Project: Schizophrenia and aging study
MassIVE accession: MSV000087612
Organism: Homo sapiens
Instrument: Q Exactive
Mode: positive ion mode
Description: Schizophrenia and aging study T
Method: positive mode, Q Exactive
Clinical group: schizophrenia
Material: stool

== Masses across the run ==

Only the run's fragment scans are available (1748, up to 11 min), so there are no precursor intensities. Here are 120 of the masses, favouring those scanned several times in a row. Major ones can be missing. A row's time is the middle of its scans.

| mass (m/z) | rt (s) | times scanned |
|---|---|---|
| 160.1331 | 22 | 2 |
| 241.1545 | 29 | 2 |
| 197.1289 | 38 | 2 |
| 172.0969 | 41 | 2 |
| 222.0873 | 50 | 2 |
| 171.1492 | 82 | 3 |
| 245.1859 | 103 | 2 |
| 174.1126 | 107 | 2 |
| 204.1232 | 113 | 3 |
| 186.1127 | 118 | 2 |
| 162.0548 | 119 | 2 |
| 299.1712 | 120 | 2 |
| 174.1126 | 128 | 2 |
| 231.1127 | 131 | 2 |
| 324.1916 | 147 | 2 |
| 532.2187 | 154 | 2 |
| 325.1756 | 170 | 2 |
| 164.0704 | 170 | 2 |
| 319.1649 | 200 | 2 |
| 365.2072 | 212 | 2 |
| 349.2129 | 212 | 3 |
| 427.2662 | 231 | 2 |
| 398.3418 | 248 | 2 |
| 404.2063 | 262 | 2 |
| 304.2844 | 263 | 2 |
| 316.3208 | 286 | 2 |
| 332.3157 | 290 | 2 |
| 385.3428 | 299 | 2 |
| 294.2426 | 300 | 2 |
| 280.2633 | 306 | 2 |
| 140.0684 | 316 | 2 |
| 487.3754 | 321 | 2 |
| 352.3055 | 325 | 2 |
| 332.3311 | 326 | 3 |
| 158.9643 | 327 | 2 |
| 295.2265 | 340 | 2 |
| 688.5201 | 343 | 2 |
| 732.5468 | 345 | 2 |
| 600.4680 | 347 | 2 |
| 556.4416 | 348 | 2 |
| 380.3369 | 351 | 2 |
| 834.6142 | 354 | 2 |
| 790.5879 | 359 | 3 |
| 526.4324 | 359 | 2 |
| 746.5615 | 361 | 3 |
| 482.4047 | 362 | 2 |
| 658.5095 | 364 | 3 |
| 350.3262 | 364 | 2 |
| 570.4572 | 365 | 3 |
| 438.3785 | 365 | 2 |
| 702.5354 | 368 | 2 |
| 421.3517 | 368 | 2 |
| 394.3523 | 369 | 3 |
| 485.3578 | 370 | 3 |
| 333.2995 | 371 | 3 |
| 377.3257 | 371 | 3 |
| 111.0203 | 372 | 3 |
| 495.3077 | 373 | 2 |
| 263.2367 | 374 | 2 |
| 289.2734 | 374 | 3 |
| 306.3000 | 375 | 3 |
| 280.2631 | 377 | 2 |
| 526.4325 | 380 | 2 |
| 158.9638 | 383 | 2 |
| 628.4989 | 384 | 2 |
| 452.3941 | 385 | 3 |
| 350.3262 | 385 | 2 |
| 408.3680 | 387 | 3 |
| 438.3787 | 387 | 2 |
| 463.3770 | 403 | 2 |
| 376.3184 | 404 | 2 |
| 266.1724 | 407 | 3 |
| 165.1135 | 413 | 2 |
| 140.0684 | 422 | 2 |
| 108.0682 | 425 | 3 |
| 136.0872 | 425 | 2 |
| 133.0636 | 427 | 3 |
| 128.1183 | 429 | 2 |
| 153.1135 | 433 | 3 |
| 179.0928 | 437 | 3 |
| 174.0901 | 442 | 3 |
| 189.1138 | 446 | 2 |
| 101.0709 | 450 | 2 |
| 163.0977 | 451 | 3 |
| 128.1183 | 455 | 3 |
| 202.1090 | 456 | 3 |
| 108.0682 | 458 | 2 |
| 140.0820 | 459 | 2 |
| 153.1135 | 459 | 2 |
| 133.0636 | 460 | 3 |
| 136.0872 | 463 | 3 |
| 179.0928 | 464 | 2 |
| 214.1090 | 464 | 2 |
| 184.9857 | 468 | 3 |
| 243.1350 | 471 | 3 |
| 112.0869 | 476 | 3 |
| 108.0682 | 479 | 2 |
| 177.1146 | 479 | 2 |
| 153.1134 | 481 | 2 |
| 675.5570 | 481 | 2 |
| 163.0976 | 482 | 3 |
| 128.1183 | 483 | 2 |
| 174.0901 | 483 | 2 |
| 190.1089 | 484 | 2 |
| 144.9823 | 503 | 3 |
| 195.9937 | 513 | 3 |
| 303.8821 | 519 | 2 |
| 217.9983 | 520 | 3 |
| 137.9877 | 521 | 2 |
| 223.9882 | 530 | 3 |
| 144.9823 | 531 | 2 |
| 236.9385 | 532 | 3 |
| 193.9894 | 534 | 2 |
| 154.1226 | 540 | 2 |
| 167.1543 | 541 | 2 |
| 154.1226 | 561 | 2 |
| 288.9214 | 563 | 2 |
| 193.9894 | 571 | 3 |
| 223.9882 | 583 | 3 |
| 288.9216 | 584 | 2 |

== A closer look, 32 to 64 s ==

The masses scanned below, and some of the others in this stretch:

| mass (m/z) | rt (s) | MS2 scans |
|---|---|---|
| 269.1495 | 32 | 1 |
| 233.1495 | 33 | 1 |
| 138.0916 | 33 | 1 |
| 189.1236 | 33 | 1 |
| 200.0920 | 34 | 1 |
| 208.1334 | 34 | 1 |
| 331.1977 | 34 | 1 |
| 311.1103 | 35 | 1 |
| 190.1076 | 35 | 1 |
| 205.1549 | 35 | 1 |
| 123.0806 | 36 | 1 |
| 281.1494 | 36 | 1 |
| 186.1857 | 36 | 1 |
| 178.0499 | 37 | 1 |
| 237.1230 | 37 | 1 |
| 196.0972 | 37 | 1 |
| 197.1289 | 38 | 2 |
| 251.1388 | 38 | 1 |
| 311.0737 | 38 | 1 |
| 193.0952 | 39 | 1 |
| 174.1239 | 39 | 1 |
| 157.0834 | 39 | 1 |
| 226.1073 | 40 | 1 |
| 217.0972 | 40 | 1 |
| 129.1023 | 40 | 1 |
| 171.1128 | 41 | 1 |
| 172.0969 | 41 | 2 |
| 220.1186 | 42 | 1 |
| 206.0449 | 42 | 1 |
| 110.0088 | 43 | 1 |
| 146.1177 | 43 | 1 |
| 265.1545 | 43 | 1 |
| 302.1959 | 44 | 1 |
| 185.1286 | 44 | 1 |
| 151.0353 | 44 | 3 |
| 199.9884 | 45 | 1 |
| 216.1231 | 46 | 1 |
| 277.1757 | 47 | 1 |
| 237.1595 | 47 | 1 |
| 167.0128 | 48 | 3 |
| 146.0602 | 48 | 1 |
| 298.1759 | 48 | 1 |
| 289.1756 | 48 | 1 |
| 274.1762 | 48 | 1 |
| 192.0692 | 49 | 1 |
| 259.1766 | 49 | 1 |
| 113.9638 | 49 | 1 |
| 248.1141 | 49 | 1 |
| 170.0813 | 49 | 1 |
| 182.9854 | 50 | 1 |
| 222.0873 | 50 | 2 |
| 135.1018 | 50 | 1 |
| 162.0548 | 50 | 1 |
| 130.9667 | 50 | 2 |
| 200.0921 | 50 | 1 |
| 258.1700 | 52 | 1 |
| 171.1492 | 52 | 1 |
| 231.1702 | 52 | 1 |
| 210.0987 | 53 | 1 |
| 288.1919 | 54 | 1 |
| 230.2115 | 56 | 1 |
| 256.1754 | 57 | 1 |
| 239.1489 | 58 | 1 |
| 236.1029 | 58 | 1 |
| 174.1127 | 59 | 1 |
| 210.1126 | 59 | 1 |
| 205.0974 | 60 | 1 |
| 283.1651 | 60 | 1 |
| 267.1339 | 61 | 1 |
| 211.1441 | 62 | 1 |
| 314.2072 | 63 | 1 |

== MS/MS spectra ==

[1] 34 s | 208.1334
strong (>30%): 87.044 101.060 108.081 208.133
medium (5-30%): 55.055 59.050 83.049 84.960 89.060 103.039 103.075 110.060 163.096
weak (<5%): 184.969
The ion is C12H18NO2+. (p = 1.00).
Peaks:
m/z 208.133 C12H18NO2+ precursor
m/z 110.060 C6H8NO+ (loss of C6H10O)
m/z 108.081 C7H10N+ (loss of C5H8O2)
m/z 103.075 C5H11O2+ (loss of C7H7N)
m/z 101.060 C5H9O2+ (loss of C7H9N)
m/z 87.044 C4H7O2+ (loss of C8H11N)
m/z 83.049 C5H7O+ (loss of C7H11NO)
m/z 59.050 C3H7O+ (loss of C9H11NO)
m/z 55.055 C4H7+ (loss of C8H11NO2)

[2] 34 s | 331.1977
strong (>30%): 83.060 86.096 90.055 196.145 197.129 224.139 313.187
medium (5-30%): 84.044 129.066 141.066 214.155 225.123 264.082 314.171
Likely formula C14H26N4O5 ([M+H]+, ion C14H27N4O5+). (p = 0.98).
Peaks:
m/z 314.171 C14H24N3O5+ (loss of NH3)
m/z 313.187 C14H25N4O4+ (loss of H2O)
m/z 225.123 C11H17N2O3+ (loss of C3H10N2O2)
m/z 224.139 C11H18N3O2+ (loss of C3H9NO3)
m/z 214.155 C10H20N3O2+ (loss of C4H7NO3)
m/z 197.129 C10H17N2O2+ (loss of C4H10N2O3)
m/z 196.145 C10H18N3O+ (loss of C4H9NO4)
m/z 141.066 C6H9N2O2+ (loss of C8H18N2O3)
m/z 129.066 C5H9N2O2+
m/z 90.055 C3H8NO2+
m/z 86.096 C5H12N+
m/z 84.044 C4H6NO+
m/z 83.060 C4H7N2+
Possible structures for C14H26N4O5 [M+H]+ (probability):
Gln-Leu-Ala, CC(C)CC(NC(=O)C(N)CCC(N)=O)C(=O)NC(C)C(=O)O, p=0.19
none of these, p=0.81

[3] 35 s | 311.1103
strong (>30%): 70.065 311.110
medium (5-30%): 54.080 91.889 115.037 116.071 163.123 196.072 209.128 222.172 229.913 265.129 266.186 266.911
Small ions: 163.123 C10H15N2+, 116.071 C5H10NO2+, 70.065 C4H8N+. Often a marker: 70.065 (proline immonium); isomers are possible. No confident formula. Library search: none.

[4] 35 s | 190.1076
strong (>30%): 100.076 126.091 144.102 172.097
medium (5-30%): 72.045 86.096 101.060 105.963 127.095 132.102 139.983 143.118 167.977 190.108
The ion is C8H16NO4+. (p = 1.00). Likely class: Carboxylic acids and derivatives.
Peaks:
m/z 190.108 C8H16NO4+ precursor
m/z 172.097 C8H14NO3+ (loss of H2O)
m/z 144.102 C7H14NO2+ (loss of CH2O2)
m/z 132.102 C6H14NO2+ (loss of C2H2O2)
m/z 126.091 C7H12NO+ (loss of CH2O2 + H2O)
m/z 101.060 C5H9O2+ (loss of C3H7NO2)
m/z 100.076 C5H10NO+ (loss of C3H6O3)
m/z 86.096 C5H12N+ (loss of C3H4O4)
m/z 72.045 C3H6NO+ (loss of C5H10O3)

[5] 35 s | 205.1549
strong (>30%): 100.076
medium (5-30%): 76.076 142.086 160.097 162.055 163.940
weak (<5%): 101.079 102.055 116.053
The ion is C9H21N2O3+. (p = 0.98).
Peaks:
m/z 160.097 C7H14NO3+ (loss of C2H7N)
m/z 142.086 C7H12NO2+
m/z 102.055 C4H8NO2+ (loss of C5H13NO)
m/z 100.076 C5H10NO+ (loss of C4H11NO2)
m/z 76.076 C3H10NO+ (loss of C6H11NO2)

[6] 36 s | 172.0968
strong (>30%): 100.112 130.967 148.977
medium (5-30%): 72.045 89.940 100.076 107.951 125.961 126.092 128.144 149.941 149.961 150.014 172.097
The ion is C8H14NO3+. Some main peaks are unassigned, so the spectrum may be mixed.

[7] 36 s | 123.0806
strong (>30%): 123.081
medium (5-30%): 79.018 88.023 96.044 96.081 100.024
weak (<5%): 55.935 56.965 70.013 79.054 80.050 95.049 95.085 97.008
Likely formula C8H10O ([M+H]+, ion C8H11O+).

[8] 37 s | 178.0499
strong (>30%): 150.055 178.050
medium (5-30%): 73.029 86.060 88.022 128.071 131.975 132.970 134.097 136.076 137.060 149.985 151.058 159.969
Tentative composition C9H8NO3+. (p = 0.79).
Peaks:
m/z 178.050 C9H8NO3+ precursor
m/z 150.055 C8H8NO2+ (loss of CO)
m/z 73.029 C3H5O2+ (loss of C6H3NO)
Possible structures for C9H7NO3 [M+H]+ (probability):
5-Methoxyisatin, COc1ccc2c(c1)C(=O)C(=O)N2, p=0.15
none of these, p=0.85

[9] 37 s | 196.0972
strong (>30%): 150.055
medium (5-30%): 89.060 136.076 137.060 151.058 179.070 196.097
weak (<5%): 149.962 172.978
Likely formula C10H13NO3 ([M+H]+, ion C10H14NO3+). (p = 0.71).
Peaks:
m/z 196.097 C10H14NO3+ precursor
m/z 179.070 C10H11O3+ (loss of NH3)
m/z 150.055 C8H8NO2+ (loss of C2H6O)
m/z 137.060 C8H9O2+ (loss of C2H5NO)
m/z 136.076 C8H10NO+ (loss of C2H4O2)
m/z 89.060 C4H9O2+ (loss of C6H5NO)

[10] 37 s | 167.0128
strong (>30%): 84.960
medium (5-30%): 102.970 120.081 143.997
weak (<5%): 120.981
Likely inorganic or metal-containing ion. (p = 0.80)

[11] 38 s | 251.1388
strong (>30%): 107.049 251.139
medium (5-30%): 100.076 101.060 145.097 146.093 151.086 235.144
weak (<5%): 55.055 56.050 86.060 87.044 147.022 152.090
The ion is C13H19N2O3+. (p = 0.98).
Peaks:
m/z 251.139 C13H19N2O3+ precursor
m/z 151.086 C8H11N2O+ (loss of C5H8O2)
m/z 145.097 C6H13N2O2+ (loss of C7H6O)
m/z 107.049 C7H7O+ (loss of C6H12N2O2)
m/z 101.060 C5H9O2+ (loss of C8H10N2O)
m/z 100.076 C5H10NO+ (loss of C8H9NO2)
m/z 87.044 C4H7O2+ (loss of C9H12N2O)
m/z 86.060 C4H8NO+ (loss of C9H11NO2)
m/z 56.050 C3H6N+ (loss of C10H13NO3)
m/z 55.055 C4H7+ (loss of C9H12N2O3)

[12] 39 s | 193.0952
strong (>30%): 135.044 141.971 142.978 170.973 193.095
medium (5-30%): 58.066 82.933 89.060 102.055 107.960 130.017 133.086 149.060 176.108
Tentative composition C8H14N2NaO2+. This ion alone may not settle the call. Some main peaks are unassigned, so the spectrum may be mixed.

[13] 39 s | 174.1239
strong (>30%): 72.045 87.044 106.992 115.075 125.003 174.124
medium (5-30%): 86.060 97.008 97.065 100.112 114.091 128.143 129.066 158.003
Likely formula C7H15N3O2 ([M+H]+, ion C7H16N3O2+). (p = 0.89).
Peaks:
m/z 174.124 C7H16N3O2+ precursor
m/z 129.066 C5H9N2O2+ (loss of C2H7N)
m/z 115.075 C6H11O2+ (loss of CH5N3)
m/z 114.091 C6H12NO+ (loss of CH4N2O)
m/z 100.112 C6H14N+ (loss of CH2N2O2)
m/z 97.065 C6H9O+ (loss of CH7N3O)
m/z 87.044 C4H7O2+ (loss of C3H9N3)
m/z 86.060 C4H8NO+ (loss of C3H8N2O)
m/z 72.045 C3H6NO+ (loss of C4H10N2O)

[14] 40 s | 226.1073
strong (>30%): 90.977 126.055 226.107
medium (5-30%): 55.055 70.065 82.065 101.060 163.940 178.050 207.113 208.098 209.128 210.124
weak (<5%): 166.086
Tentative composition C11H16NO4+. (p = 0.89).
Peaks:
m/z 226.107 C11H16NO4+ precursor
m/z 208.098 C11H14NO3+ (loss of H2O)
m/z 178.050 C9H8NO3+
m/z 166.086 C9H12NO2+ (loss of C2H4O2)
m/z 126.055 C6H8NO2+ (loss of C5H8O2)
m/z 101.060 C5H9O2+ (loss of C6H7NO2)
m/z 82.065 C5H8N+ (loss of C6H8O4)
m/z 70.065 C4H8N+ (loss of C7H8O4)
m/z 55.055 C4H7+ (loss of C7H9NO4)

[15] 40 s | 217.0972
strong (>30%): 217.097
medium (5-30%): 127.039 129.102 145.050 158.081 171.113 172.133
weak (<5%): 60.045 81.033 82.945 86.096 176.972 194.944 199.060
Small ions: 81.033 C5H5O+. No confident formula. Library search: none.

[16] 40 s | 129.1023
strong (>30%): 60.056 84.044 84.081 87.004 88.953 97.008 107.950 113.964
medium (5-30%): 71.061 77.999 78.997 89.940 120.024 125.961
Likely formula C6H12N2O ([M+H]+, ion C6H13N2O+). Some main peaks are unassigned, so the spectrum may be mixed.

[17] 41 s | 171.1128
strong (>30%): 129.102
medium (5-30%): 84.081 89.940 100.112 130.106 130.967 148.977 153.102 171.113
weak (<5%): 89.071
Likely formula C8H14N2O2 ([M+H]+, ion C8H15N2O2+). (p = 0.86).
Peaks:
m/z 171.113 C8H15N2O2+ precursor
m/z 153.102 C8H13N2O+ (loss of H2O)
m/z 129.102 C6H13N2O+ (loss of C2H2O)
m/z 100.112 C6H14N+ (loss of C2HNO2)
m/z 89.071 C3H9N2O+ (loss of C5H6O)
m/z 84.081 C5H10N+ (loss of C3H5NO2)

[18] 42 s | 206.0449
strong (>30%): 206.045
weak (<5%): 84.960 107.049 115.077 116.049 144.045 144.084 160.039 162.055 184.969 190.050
Tentative composition C10H8NO4+.

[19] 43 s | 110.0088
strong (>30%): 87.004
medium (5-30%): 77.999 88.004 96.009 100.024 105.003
Likely magnesium adduct ion: MgC3H4NO2+. (p = 0.94)

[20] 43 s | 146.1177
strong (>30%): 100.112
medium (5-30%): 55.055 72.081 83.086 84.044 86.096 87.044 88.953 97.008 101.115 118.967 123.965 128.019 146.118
The ion is C7H16NO2+. (p = 1.00).
Peaks:
m/z 146.118 C7H16NO2+ precursor
m/z 100.112 C6H14N+ (loss of CH2O2)
m/z 87.044 C4H7O2+ (loss of C3H9N)
m/z 86.096 C5H12N+ (loss of C2H4O2)
m/z 84.044 C4H6NO+
m/z 83.086 C6H11+ (loss of CH5NO2)
m/z 72.081 C4H10N+ (loss of C3H6O2)
m/z 55.055 C4H7+ (loss of C3H9NO2)

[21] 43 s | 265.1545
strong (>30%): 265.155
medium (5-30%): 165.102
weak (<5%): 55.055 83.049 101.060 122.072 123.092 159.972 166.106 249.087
The ion is C14H21N2O3+. (p = 0.99).
Peaks:
m/z 265.155 C14H21N2O3+ precursor
m/z 165.102 C9H13N2O+ (loss of C5H8O2)
m/z 123.092 C7H11N2+ (loss of C7H10O3)
m/z 101.060 C5H9O2+ (loss of C9H12N2O)
m/z 83.049 C5H7O+ (loss of C9H14N2O2)
m/z 55.055 C4H7+

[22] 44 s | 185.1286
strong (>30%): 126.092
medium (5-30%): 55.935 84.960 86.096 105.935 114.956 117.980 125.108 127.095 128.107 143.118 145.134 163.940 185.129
Likely formula C9H16N2O2 ([M+H]+, ion C9H17N2O2+). (p = 0.86).
Peaks:
m/z 185.129 C9H17N2O2+ precursor
m/z 143.118 C7H15N2O+ (loss of C2H2O)
m/z 128.107 C7H14NO+ (loss of C2H3NO)
m/z 126.092 C7H12NO+ (loss of C2H5NO)
m/z 125.108 C7H13N2+ (loss of C2H4O2)
m/z 86.096 C5H12N+ (loss of C4H5NO2)
Possible structures for C9H16N2O2 [M+H]+ (probability):
N-[3-(2-oxopyrrolidin-1-yl)propyl]acetamide, CC(=O)NCCCN1CCCC1=O, p=0.51
none of these, p=0.49

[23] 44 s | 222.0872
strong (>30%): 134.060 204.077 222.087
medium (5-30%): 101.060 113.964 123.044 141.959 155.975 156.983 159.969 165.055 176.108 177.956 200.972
Tentative composition C10H12N3O3+. The call may need more than this one scan.

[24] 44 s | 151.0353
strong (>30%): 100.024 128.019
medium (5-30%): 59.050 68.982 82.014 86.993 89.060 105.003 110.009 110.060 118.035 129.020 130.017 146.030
Likely magnesium adduct ion: MgC5H7N2O2+. (p = 0.79)

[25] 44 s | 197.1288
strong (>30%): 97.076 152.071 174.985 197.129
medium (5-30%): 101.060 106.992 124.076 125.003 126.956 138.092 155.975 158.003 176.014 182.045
The ion is C10H17N2O2+. A better scan would help confirm this.

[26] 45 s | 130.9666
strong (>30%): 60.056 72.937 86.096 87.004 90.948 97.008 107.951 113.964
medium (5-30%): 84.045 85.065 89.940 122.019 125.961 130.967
Likely iron adduct ion: FeC2H5NO2+. (p = 0.97)

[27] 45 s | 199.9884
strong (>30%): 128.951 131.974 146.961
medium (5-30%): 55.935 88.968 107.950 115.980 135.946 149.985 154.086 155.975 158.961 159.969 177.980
Likely inorganic or metal-containing ion. (p = 0.80)

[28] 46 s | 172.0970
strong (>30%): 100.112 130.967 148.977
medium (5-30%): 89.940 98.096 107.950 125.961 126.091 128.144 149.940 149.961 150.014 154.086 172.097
Likely formula C8H13NO3 ([M+H]+, ion C8H14NO3+). Some main peaks are unassigned, so the spectrum may be mixed.

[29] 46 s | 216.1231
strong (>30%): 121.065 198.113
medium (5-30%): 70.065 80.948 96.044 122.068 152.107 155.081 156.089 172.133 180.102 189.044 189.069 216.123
The ion is C10H18NO4+. (p = 0.96).
Peaks:
m/z 216.123 C10H18NO4+ precursor
m/z 198.113 C10H16NO3+ (loss of H2O)
m/z 180.102 C10H14NO2+ (loss of 2 H2O)
m/z 172.133 C9H18NO2+ (loss of CO2)
m/z 152.107 C9H14NO+ (loss of CH2O2 + H2O)
m/z 121.065 C8H9O+
m/z 96.044 C5H6NO+ (loss of C5H12O3)
m/z 70.065 C4H8N+ (loss of C6H10O4)

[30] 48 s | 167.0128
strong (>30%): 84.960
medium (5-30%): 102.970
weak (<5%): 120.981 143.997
Likely inorganic or metal-containing ion. (p = 0.80)

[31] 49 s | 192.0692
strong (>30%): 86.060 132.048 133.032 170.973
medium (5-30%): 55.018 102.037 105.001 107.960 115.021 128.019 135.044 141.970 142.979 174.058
Tentatively 3-(2-acetamidoethylsulfanyl)propanoic acid, CC(=O)NCCSCCC(=O)O (C7H13NO3S, [M+H]+). (p = 0.69). Likely class: Carboxylic acids and derivatives.
Peaks:
m/z 174.058 C7H12NO2S+ (loss of H2O)
m/z 133.032 C5H9O2S+ (loss of C2H5NO)
m/z 132.048 C5H10NOS+ (loss of C2H4O2)
m/z 115.021 C5H7OS+ (loss of C2H7NO2)
m/z 105.001 C3H5O2S+ (loss of C4H9NO)
m/z 102.037 C4H8NS+ (loss of C3H6O3)
m/z 86.060 C4H8NO+ (loss of C3H6O2S)
m/z 55.018 C3H3O+ (loss of C4H11NO2S)
Possible structures for C7H13NO3S [M+H]+ (probability):
3-(2-acetamidoethylsulfanyl)propanoic acid, CC(=O)NCCSCCC(=O)O, p=0.69
none of these, p=0.31

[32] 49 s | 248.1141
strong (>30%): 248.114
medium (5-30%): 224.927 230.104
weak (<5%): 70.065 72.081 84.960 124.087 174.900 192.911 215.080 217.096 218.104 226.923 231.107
Likely formula C11H13N5O2 ([M+H]+, ion C11H14N5O2+).

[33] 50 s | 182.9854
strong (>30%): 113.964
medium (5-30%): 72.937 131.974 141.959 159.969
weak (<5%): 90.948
Likely inorganic or metal-containing ion. (p = 0.80)

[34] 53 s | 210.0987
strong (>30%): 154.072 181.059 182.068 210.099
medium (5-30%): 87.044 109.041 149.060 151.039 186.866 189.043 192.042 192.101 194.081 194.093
Precursor loses C2H4 to 182.068. Small ions: 87.044 C4H7O2+. No confident formula. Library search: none.

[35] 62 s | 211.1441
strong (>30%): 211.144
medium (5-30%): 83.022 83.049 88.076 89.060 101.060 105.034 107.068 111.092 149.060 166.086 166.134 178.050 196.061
Tentative composition C11H19N2O2+.

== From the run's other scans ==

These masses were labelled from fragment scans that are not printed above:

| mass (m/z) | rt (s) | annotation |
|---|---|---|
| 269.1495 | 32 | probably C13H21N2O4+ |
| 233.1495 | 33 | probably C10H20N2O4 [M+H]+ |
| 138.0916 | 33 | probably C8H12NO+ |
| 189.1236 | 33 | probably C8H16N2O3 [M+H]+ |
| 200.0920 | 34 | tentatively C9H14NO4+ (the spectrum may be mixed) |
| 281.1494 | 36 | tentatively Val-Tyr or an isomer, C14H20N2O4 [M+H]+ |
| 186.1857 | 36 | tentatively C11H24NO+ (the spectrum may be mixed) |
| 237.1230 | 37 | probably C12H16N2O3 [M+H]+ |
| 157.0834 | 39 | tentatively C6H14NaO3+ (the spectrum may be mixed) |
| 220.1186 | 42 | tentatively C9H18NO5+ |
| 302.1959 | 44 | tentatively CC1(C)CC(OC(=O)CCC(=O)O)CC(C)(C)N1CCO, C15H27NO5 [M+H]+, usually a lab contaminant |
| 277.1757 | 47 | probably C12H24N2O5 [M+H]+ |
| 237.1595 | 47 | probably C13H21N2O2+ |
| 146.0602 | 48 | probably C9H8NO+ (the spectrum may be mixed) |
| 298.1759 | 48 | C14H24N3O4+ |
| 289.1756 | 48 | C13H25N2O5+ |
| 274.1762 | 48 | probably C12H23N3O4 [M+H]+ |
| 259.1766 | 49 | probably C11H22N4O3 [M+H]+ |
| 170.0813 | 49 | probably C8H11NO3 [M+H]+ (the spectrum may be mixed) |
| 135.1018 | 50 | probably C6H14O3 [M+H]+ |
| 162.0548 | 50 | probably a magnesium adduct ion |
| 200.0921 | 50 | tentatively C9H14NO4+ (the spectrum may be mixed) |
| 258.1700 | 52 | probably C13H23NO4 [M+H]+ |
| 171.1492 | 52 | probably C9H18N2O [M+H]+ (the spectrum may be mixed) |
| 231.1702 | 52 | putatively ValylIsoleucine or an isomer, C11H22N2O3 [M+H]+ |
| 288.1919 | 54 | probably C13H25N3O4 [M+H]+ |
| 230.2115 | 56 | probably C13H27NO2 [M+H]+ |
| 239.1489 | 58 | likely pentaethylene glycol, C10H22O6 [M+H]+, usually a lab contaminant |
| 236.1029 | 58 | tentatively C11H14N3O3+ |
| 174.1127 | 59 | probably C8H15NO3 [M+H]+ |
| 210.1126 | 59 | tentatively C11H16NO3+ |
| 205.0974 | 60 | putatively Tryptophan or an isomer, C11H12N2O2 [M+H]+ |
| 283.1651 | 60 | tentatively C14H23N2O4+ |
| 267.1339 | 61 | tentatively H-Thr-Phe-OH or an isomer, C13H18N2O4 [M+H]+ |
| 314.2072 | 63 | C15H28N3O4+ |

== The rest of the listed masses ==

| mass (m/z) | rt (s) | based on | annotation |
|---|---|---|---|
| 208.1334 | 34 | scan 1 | C12H18NO2+ |
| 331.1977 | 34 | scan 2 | probably C14H26N4O5 [M+H]+ |
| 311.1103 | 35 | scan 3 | unassigned |
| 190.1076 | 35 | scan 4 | C8H16NO4+ |
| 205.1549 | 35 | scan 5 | C9H21N2O3+ |
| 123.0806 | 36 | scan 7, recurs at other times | probably C8H10O [M+H]+ (perhaps background, or a peak's tail) |
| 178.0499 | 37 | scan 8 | tentatively C9H8NO3+ |
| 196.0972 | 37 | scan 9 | probably C10H13NO3 [M+H]+ |
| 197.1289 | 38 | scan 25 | probably C10H17N2O2+ |
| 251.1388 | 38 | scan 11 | C13H19N2O3+ |
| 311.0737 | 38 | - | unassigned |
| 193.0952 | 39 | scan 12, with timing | probably [M+Na]+ of the molecule that gives 171.1128 (C8H14N2O2) |
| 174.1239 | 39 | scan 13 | probably C7H15N3O2 [M+H]+ |
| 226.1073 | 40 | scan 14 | tentatively C11H16NO4+ |
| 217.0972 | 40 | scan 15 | unassigned |
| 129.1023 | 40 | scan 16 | probably C6H12N2O [M+H]+ (the spectrum may be mixed) |
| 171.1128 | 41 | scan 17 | probably C8H14N2O2 [M+H]+ |
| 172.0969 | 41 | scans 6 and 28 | probably C8H13NO3 [M+H]+ (the spectrum may be mixed) |
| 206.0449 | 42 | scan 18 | tentatively C10H8NO4+ |
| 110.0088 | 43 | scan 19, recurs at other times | probably a magnesium adduct ion (perhaps background, or a peak's tail) |
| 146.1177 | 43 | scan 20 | C7H16NO2+ |
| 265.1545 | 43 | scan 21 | C14H21N2O3+ |
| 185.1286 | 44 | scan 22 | probably C9H16N2O2 [M+H]+ |
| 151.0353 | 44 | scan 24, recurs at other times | probably a magnesium adduct ion (perhaps background, or a peak's tail) |
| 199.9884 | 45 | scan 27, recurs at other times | probably an inorganic or metal-containing ion (perhaps background, or a peak's tail) |
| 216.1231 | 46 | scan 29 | C10H18NO4+ |
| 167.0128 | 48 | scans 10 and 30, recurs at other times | probably an inorganic or metal-containing ion (perhaps background, or a peak's tail) |
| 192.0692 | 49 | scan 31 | tentatively 3-(2-acetamidoethylsulfanyl)propanoic acid, C7H13NO3S [M+H]+ |
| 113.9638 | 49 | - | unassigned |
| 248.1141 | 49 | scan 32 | probably C11H13N5O2 [M+H]+ |
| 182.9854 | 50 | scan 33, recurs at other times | probably an inorganic or metal-containing ion (perhaps background, or a peak's tail) |
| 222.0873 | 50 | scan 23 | tentatively C10H12N3O3+ |
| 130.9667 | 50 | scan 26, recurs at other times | probably an iron adduct ion (perhaps background, or a peak's tail) |
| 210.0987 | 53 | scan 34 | unassigned |
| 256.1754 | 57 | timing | probably [M+NH4]+ of the molecule that gives 239.1489 (likely pentaethylene glycol), usually a lab contaminant |
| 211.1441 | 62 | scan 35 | tentatively C11H19N2O2+ |

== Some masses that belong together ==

- At 41 s, 2 masses probably come from one molecule, C8H14N2O2: 171.1128 [M+H]+ and 193.0952 [M+Na]+.
- At 58 s, 2 masses probably come from one molecule, likely pentaethylene glycol (C10H22O6), usually a lab contaminant: 239.1489 [M+H]+ and 256.1754 [M+NH4]+.